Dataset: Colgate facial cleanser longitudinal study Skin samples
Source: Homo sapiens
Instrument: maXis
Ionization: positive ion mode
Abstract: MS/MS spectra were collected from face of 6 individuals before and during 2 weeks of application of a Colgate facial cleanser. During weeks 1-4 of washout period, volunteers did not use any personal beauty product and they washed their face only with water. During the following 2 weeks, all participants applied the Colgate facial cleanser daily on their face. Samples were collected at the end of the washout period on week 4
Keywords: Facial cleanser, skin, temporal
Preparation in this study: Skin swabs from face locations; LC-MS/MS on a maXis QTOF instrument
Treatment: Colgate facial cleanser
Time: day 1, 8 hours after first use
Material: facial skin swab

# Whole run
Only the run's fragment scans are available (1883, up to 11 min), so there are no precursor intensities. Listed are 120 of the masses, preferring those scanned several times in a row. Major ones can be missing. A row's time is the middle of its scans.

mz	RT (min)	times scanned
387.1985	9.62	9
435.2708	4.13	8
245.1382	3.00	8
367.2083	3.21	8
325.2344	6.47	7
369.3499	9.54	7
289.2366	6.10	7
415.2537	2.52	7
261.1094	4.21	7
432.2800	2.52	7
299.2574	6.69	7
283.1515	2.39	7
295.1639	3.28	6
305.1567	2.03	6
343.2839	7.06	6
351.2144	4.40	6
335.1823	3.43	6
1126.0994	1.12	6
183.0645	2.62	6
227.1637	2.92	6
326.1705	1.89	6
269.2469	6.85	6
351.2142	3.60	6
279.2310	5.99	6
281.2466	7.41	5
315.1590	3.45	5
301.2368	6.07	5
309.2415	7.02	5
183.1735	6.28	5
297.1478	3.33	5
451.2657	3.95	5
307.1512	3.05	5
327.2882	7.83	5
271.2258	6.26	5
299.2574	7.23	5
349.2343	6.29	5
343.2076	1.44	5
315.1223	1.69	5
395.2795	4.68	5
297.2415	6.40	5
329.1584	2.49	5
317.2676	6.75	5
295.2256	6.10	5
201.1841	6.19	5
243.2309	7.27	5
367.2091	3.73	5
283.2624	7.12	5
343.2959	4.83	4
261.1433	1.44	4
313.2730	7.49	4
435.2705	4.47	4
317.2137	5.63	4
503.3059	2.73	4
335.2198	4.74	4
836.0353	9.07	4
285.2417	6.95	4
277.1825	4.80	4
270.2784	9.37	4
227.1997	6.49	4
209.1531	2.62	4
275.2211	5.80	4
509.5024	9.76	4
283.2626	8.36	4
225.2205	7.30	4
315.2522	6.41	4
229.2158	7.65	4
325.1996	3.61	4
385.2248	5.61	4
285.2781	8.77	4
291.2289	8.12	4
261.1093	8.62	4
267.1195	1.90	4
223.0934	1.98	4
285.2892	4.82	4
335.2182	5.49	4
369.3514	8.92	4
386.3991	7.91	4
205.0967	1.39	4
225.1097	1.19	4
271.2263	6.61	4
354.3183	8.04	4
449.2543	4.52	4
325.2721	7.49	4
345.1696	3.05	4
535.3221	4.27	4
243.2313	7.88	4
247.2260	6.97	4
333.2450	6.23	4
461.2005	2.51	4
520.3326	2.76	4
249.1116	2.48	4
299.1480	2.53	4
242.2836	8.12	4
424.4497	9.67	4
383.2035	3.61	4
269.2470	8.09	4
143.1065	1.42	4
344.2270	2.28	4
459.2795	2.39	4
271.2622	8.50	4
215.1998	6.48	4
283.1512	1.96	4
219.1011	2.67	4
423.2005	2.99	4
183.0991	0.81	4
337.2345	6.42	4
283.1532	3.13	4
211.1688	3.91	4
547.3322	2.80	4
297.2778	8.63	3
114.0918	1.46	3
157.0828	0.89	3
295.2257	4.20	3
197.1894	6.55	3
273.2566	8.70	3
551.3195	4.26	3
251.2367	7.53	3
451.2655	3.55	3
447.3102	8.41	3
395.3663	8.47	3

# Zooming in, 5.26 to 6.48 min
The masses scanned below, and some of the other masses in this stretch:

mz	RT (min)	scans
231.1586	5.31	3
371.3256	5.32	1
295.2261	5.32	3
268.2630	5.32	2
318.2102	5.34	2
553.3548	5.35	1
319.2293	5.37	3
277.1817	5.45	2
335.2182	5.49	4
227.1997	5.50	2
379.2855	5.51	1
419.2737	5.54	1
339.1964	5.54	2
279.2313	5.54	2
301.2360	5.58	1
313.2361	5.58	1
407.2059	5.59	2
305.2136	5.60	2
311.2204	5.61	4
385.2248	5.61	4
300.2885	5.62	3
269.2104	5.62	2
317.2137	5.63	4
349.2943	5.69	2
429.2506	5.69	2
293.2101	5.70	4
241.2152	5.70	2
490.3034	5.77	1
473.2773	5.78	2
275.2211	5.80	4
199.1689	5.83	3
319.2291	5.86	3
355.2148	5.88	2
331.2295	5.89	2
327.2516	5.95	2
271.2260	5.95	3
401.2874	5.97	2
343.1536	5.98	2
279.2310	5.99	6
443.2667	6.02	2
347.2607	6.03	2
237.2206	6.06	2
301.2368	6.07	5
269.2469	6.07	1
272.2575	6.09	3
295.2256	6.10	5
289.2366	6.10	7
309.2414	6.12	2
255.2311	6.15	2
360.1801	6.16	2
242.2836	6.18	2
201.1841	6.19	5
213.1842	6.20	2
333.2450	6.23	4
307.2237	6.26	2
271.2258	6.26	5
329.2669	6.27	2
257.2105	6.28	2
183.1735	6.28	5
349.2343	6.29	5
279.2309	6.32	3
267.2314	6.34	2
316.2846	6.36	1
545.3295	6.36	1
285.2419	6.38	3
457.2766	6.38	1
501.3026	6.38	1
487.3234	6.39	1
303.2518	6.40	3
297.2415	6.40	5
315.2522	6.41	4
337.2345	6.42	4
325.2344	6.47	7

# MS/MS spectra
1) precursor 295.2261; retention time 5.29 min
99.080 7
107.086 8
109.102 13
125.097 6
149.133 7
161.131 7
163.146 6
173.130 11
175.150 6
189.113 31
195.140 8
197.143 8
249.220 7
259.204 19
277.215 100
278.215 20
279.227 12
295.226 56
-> Composition C18H31O3+; not identified further.
Ranked candidates for C18H30O3 [M+H]+:
8-(5-hexylfuran-2-yl)octanoic acid, CCCCCCc1ccc(CCCCCCCC(=O)O)o1: 0.07
5-pentyl-2-furannonanoic acid, CCCCCc1ccc(CCCCCCCCC(=O)O)o1: 0.03
not listed: 0.90
Annotated peaks:
295.226 precursor
277.215 C18H29O2+
259.204 C18H27O+
249.220 C17H29O+
161.131 C12H17+
149.133 C11H17+
109.102 C8H13+
107.086 C8H11+
99.080 C6H11O+

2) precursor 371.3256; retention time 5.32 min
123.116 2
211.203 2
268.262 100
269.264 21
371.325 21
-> Composition C21H43N2O3+; not identified further.
Annotated peaks:
371.325 precursor
268.262 C17H34NO+

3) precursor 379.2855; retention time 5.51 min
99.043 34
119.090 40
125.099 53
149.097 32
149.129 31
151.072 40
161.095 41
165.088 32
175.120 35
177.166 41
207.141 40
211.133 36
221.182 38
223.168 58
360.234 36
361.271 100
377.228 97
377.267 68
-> Best ion formula, uncertain: C23H39O4+.

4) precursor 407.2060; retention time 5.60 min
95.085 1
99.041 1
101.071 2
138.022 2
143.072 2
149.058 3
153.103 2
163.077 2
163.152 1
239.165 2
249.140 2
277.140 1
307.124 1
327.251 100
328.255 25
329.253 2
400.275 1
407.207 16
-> C17H36NaO7S+; most likely C17H36O7S as [M+Na]+. No structure assigned. Likely class: Organic sulfuric acids and derivatives.
Ranked candidates for C17H36O7S [M+Na]+:
2-[2-(2-undecoxyethoxy)ethoxy]ethyl hydrogen sulfate, CCCCCCCCCCCOCCOCCOCCOS(=O)(=O)O: 0.46
not listed: 0.54
Annotated peaks:
407.207 precursor
327.251 C17H36NaO4+

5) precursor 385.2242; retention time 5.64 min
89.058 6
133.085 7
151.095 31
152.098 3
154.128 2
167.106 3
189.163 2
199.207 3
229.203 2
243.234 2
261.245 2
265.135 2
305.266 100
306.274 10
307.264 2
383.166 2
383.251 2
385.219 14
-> Comes out with scan 4, and together they fit one molecule, C17H36O7S, as [M+Na]+ there and [M+H]+ here. [M+H]+ of C17H36O7S; a weak lead is 2-[2-(2-undecoxyethoxy)ethoxy]ethyl hydrogen sulfate, CCCCCCCCCCCOCCOCCOCCOS(=O)(=O)O or something close to it. Likely class: Organic sulfuric acids and derivatives.
Annotated peaks:
305.266 C17H37O4+
151.095 C6H15O4+
133.085 C6H13O3+
89.058 C4H9O2+

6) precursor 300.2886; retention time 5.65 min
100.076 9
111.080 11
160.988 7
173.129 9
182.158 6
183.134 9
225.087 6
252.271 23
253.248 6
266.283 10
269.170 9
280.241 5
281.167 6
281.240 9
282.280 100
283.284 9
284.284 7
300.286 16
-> C18H38NO2+; most likely C18H37NO2 as [M+H]+. No structure assigned.
Annotated peaks:
300.286 precursor
282.280 C18H36NO+
111.080 C7H11O+
100.076 C5H10NO+

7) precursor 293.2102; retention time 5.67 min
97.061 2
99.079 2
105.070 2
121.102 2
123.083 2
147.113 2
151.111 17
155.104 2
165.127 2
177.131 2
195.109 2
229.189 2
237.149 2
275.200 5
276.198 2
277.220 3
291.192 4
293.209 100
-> Composition C18H29O3+; not identified further.
Annotated peaks:
293.209 precursor
275.200 C18H27O2+
237.149 C14H21O3+
165.127 C11H17O+
151.111 C10H15O+
121.102 C9H13+
105.070 C8H9+
99.079 C6H11O+

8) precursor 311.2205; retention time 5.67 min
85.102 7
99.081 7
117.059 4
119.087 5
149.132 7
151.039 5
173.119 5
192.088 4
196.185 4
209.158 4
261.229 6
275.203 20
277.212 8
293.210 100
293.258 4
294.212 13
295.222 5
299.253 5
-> C18H31O4+; most likely C18H30O4 as [M+H]+. No structure assigned.
Annotated peaks:
293.210 C18H29O3+
151.039 C8H7O3+
149.132 C11H17+
99.081 C6H11O+
85.102 C6H13+

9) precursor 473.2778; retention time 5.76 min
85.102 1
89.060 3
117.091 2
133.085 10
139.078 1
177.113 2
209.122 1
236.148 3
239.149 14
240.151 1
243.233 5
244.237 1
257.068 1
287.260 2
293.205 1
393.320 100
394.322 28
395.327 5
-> C21H45O9S+; most likely C21H44O9S as [M+H]+. No structure assigned. Likely class: Organic sulfuric acids and derivatives.
Ranked candidates for C21H44O9S [M+H]+:
CCCCCCCCCCCOCCOCCOCCOCCOCCOS(=O)(=O)O (in silico): 0.20
not listed: 0.80
Annotated peaks:
393.320 C21H45O6+
243.233 C15H31O2+
239.149 C10H23O6+
133.085 C6H13O3+

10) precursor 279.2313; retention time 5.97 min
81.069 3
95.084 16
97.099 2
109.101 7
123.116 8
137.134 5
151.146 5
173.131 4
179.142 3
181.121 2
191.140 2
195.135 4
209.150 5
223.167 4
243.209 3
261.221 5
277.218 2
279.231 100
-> Composition C18H31O2+; not identified further.
Annotated peaks:
279.231 precursor
261.221 C18H29O+
243.209 C18H27+
181.121 C11H17O2+
179.142 C12H19O+
123.116 C9H15+
109.101 C8H13+
95.084 C7H11+
81.069 C6H9+

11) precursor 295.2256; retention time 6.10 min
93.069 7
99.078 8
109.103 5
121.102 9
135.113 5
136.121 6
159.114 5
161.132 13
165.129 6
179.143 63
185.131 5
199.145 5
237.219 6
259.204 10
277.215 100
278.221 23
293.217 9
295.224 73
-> C18H31O3+; most likely C18H30O3 as [M+H]+. No structure assigned.
Annotated peaks:
295.224 precursor
277.215 C18H29O2+
259.204 C18H27O+
237.219 C16H29O+
179.143 C12H19O+
161.132 C12H17+
121.102 C9H13+
93.069 C7H9+

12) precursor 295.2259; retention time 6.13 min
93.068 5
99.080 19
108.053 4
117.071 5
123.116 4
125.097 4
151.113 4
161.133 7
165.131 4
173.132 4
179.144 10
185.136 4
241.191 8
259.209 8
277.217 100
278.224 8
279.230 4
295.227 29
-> C18H31O3+; most likely C18H30O3 as [M+H]+. No structure assigned.
Annotated peaks:
295.227 precursor
277.217 C18H29O2+
179.144 C12H19O+
161.133 C12H17+
123.116 C9H15+
99.080 C6H11O+

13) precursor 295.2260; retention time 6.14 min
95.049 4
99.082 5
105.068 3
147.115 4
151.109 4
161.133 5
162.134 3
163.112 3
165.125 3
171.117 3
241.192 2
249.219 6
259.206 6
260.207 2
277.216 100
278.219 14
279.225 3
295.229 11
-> C18H31O3+; most likely C18H30O3 as [M+H]+. No structure assigned.
Annotated peaks:
295.229 precursor
277.216 C18H29O2+
259.206 C18H27O+
249.219 C17H29O+
161.133 C12H17+
147.115 C11H15+

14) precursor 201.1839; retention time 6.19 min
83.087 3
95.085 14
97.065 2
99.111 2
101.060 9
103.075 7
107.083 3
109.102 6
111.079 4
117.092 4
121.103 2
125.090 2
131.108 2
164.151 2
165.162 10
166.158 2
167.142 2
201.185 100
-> C12H25O2+; most likely C12H24O2 as [M+H]+. No structure assigned.
Annotated peaks:
201.185 precursor
167.142 C11H19O+
117.092 C6H13O2+
103.075 C5H11O2+
101.060 C5H9O2+
97.065 C6H9O+
95.085 C7H11+

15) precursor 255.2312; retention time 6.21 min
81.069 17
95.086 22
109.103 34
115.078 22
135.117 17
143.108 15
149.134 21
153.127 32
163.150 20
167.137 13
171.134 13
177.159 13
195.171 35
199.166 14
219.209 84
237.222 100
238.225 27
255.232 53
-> Composition C16H31O2+; not identified further.
Annotated peaks:
255.232 precursor
237.222 C16H29O+
219.209 C16H27+
153.127 C10H17O+
135.117 C10H15+
95.086 C7H11+
81.069 C6H9+

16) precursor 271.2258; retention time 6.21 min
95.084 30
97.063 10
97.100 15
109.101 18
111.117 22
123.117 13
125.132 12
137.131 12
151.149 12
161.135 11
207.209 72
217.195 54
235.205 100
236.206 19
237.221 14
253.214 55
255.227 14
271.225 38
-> Composition C16H31O3+; not identified further.
Annotated peaks:
271.225 precursor
253.214 C16H29O2+
235.205 C16H27O+
217.195 C16H25+
207.209 C15H27+
137.131 C10H17+
125.132 C9H17+
123.117 C9H15+
111.117 C8H15+
109.101 C8H13+
97.100 C7H13+
95.084 C7H11+

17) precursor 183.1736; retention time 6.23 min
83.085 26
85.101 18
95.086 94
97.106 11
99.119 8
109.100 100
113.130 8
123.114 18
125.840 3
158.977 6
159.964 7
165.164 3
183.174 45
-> Composition C12H23O+; not identified further.
Annotated peaks:
183.174 precursor
109.100 C8H13+
95.086 C7H11+
85.101 C6H13+
83.085 C6H11+

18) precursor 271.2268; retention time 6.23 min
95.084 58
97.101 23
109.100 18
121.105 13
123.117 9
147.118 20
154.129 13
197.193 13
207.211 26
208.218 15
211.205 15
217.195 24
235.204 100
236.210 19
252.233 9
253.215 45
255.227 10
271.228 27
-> Composition C16H31O3+; not identified further.
Annotated peaks:
271.228 precursor
253.215 C16H29O2+
235.204 C16H27O+
217.195 C16H25+
211.205 C14H27O+
207.211 C15H27+
123.117 C9H15+
109.100 C8H13+
97.101 C7H13+

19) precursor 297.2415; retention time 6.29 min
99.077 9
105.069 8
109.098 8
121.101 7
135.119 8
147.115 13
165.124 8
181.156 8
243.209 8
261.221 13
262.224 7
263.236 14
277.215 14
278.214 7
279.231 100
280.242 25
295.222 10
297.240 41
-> Composition C18H33O3+; not identified further.
Annotated peaks:
297.240 precursor
279.231 C18H31O2+
261.221 C18H29O+
243.209 C18H27+
147.115 C11H15+
121.101 C9H13+
105.069 C8H9+

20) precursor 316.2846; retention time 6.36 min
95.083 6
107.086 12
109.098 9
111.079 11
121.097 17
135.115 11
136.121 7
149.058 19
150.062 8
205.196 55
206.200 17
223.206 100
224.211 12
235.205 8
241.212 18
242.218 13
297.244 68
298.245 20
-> Best ion formula, uncertain: C18H38NO3+. Another ion of the same compound would help confirm this.

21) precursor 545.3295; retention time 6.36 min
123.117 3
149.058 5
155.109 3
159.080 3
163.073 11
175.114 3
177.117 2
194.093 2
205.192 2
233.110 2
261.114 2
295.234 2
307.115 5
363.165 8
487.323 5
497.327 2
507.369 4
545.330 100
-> [M+Na]+ of C26H50O10; a weak lead is polysorbate 20, CCCCCCCCCCCC(=O)OCCOCC(OCCO)C1OCC(OCCO)C1OCCO or something close to it. A better scan would help confirm this.
Annotated peaks:
545.330 precursor
497.327 C24H49O10+
363.165 C16H27O9+
163.073 C8H12NaO2+
159.080 C11H11O+
123.117 C9H15+

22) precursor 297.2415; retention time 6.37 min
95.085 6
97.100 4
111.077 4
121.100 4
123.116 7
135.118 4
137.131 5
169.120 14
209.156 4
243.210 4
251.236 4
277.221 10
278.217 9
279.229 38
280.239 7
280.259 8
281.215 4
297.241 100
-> Composition C18H33O3+; not identified further.
Annotated peaks:
297.241 precursor
279.229 C18H31O2+
251.236 C17H31O+
243.210 C18H27+
169.120 C10H17O2+
137.131 C10H17+
123.116 C9H15+
121.100 C9H13+
97.100 C7H13+
95.085 C7H11+

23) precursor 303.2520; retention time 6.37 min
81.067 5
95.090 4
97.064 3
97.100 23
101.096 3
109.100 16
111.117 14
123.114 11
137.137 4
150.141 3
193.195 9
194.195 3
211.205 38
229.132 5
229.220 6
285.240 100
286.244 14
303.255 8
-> C17H35O4+; most likely C17H34O4 as [M+H]+. No structure assigned. Likely class: Glycerolipids.
Annotated peaks:
303.255 precursor
285.240 C17H33O3+
211.205 C14H27O+
193.195 C14H25+
111.117 C8H15+
109.100 C8H13+
97.100 C7H13+

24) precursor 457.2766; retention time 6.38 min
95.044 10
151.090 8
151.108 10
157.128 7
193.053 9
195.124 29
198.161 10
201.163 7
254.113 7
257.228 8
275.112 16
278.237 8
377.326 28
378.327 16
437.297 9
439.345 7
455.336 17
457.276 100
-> Best ion formula, uncertain: C22H42NaO8+. A better scan would help confirm this.

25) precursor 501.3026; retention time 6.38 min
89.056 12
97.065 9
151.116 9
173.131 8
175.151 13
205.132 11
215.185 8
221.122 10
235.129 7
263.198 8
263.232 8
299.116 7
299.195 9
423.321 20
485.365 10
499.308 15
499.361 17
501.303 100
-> Composition C24H46NaO9+; not identified further. A better scan would help confirm this.

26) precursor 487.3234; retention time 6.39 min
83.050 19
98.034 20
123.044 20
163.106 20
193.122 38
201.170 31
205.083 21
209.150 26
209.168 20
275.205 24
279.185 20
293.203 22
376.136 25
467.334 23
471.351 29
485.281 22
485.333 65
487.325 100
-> Best ion formula, uncertain: C24H48NaO8+. Another ion of the same compound would help confirm this.

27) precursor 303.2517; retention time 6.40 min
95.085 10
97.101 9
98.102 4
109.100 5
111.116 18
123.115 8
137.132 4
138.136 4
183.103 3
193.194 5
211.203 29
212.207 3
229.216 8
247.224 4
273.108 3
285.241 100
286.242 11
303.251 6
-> A weak lead: MG 14:0, C17H34O4, [M+H]+.
Annotated peaks:
303.251 precursor
285.241 C17H33O3+
229.216 C14H29O2+
193.194 C14H25+
137.132 C10H17+
111.116 C8H15+
109.100 C8H13+
97.101 C7H13+
95.085 C7H11+

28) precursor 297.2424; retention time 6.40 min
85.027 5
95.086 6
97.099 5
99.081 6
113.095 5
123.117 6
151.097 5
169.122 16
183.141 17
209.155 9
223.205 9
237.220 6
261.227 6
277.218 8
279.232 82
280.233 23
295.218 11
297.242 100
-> Composition C18H33O3+; not identified further.
Annotated peaks:
297.242 precursor
279.232 C18H31O2+
237.220 C16H29O+
223.205 C15H27O+
169.122 C10H17O2+
123.117 C9H15+
113.095 C7H13O+
99.081 C6H11O+
95.086 C7H11+
85.027 C4H5O2+

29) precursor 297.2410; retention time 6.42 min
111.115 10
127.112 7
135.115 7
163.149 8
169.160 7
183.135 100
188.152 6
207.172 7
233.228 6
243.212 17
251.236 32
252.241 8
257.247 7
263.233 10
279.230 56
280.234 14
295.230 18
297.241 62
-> C18H33O3+; most likely C18H32O3 as [M+H]+. No structure assigned.

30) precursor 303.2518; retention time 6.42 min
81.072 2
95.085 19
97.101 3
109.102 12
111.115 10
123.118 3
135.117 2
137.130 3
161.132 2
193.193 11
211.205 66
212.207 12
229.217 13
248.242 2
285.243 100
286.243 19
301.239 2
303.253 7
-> Level 3: C17H34O4 | [M+H]+ | MG 14:0 or isomer. Branching and the place of the chain on the backbone are not determined. Belongs to monoacylglycerol.
Annotated peaks:
303.253 precursor
285.243 C17H33O3+
229.217 C14H29O2+
211.205 C14H27O+
123.118 C9H15+
111.115 C8H15+
109.102 C8H13+
97.101 C7H13+
95.085 C7H11+

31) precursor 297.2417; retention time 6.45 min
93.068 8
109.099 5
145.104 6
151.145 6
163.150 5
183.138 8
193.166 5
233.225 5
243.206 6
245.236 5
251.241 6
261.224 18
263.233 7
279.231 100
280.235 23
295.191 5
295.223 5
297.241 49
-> C18H33O3+; most likely C18H32O3 as [M+H]+. No structure assigned.
Annotated peaks:
297.241 precursor
279.231 C18H31O2+
233.225 C17H29+
183.138 C11H19O2+

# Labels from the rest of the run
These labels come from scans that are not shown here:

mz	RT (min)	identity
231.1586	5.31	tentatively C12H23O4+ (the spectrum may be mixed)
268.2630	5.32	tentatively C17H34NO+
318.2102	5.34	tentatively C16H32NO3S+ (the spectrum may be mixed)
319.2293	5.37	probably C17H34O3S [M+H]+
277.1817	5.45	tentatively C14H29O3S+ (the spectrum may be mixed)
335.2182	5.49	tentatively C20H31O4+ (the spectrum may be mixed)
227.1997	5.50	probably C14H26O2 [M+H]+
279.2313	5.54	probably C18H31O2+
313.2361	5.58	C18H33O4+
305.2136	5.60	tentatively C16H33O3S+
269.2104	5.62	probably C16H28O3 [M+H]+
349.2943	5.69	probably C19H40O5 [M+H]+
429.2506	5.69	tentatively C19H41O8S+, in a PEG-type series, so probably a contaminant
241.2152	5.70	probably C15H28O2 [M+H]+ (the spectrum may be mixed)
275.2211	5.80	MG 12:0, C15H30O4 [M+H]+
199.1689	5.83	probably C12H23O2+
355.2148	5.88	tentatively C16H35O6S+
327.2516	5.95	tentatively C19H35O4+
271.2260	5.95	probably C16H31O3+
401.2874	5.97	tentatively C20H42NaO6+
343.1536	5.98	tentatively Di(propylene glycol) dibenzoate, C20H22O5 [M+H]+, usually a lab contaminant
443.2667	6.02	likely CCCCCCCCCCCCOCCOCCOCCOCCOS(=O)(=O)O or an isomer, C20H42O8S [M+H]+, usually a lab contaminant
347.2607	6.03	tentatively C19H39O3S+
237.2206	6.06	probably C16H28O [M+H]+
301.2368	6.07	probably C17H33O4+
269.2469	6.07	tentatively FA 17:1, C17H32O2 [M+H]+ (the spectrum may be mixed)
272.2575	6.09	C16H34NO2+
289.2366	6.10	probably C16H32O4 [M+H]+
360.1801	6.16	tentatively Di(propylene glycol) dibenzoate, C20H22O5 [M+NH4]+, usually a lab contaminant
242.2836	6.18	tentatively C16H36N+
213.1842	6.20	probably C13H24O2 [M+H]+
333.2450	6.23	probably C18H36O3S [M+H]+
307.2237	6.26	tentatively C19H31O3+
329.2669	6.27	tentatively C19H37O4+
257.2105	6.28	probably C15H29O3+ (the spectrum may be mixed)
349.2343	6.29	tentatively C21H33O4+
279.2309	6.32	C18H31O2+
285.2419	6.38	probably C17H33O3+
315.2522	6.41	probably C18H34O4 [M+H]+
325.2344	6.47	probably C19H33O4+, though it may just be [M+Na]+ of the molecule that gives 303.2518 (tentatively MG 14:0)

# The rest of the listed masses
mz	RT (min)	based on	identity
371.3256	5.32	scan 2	C21H43N2O3+
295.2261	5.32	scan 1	C18H31O3+
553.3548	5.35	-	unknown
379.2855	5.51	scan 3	tentatively C23H39O4+
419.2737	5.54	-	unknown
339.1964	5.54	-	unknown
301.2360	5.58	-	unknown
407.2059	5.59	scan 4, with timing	probably [M+Na]+ of the molecule that gives 385.2248 (C17H36O7S), usually a lab contaminant
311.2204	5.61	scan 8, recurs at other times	probably C18H30O4 [M+H]+ (perhaps background, or a peak's tail)
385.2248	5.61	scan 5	tentatively 2-[2-(2-undecoxyethoxy)ethoxy]ethyl hydrogen sulfate or an isomer, C17H36O7S [M+H]+, usually a lab contaminant
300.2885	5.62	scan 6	probably C18H37NO2 [M+H]+
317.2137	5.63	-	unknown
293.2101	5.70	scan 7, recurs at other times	C18H29O3+ (perhaps background, or a peak's tail)
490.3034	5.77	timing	probably [M+NH4]+ of the molecule that gives 473.2773 (C21H44O9S), in a PEG-type series, so probably a contaminant
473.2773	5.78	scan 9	probably C21H44O9S [M+H]+, in a PEG-type series, so probably a contaminant
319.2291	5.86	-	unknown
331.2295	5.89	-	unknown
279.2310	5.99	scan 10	C18H31O2+
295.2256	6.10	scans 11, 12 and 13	probably C18H30O3 [M+H]+
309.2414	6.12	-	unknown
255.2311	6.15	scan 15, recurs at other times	C16H31O2+ (perhaps background, or a peak's tail)
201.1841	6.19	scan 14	probably C12H24O2 [M+H]+
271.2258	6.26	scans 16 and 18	C16H31O3+
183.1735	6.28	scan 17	C12H23O+
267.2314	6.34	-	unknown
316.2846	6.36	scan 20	tentatively C18H38NO3+
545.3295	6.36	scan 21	tentatively polysorbate 20 or an isomer, C26H50O10 [M+Na]+, usually a lab contaminant
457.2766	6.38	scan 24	tentatively C22H42NaO8+
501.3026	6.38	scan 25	probably C24H46NaO9+
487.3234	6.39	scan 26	tentatively C24H48NaO8+
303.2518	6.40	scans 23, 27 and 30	tentatively MG 14:0, C17H34O4 [M+H]+
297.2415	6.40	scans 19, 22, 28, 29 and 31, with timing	probably [M+H-H2O]+ of the molecule that gives 315.2522 (C18H34O4)
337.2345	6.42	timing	probably [M+Na]+ of the molecule that gives 315.2522 (C18H34O4)

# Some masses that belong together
- At 5.61 min, 2 masses probably come from one molecule, tentatively 2-[2-(2-undecoxyethoxy)ethoxy]ethyl hydrogen sulfate or an isomer (C17H36O7S), usually a lab contaminant: 385.2248 [M+H]+ and 407.2059 [M+Na]+.
- At 5.78 min, 2 masses probably come from one molecule, C21H44O9S, in a PEG-type series, so probably a contaminant: 473.2773 [M+H]+ and 490.3034 [M+NH4]+.
- At 6.41 min, 3 masses probably come from one molecule, C18H34O4: 315.2522 [M+H]+, 337.2345 [M+Na]+ and 297.2415 [M+H-H2O]+.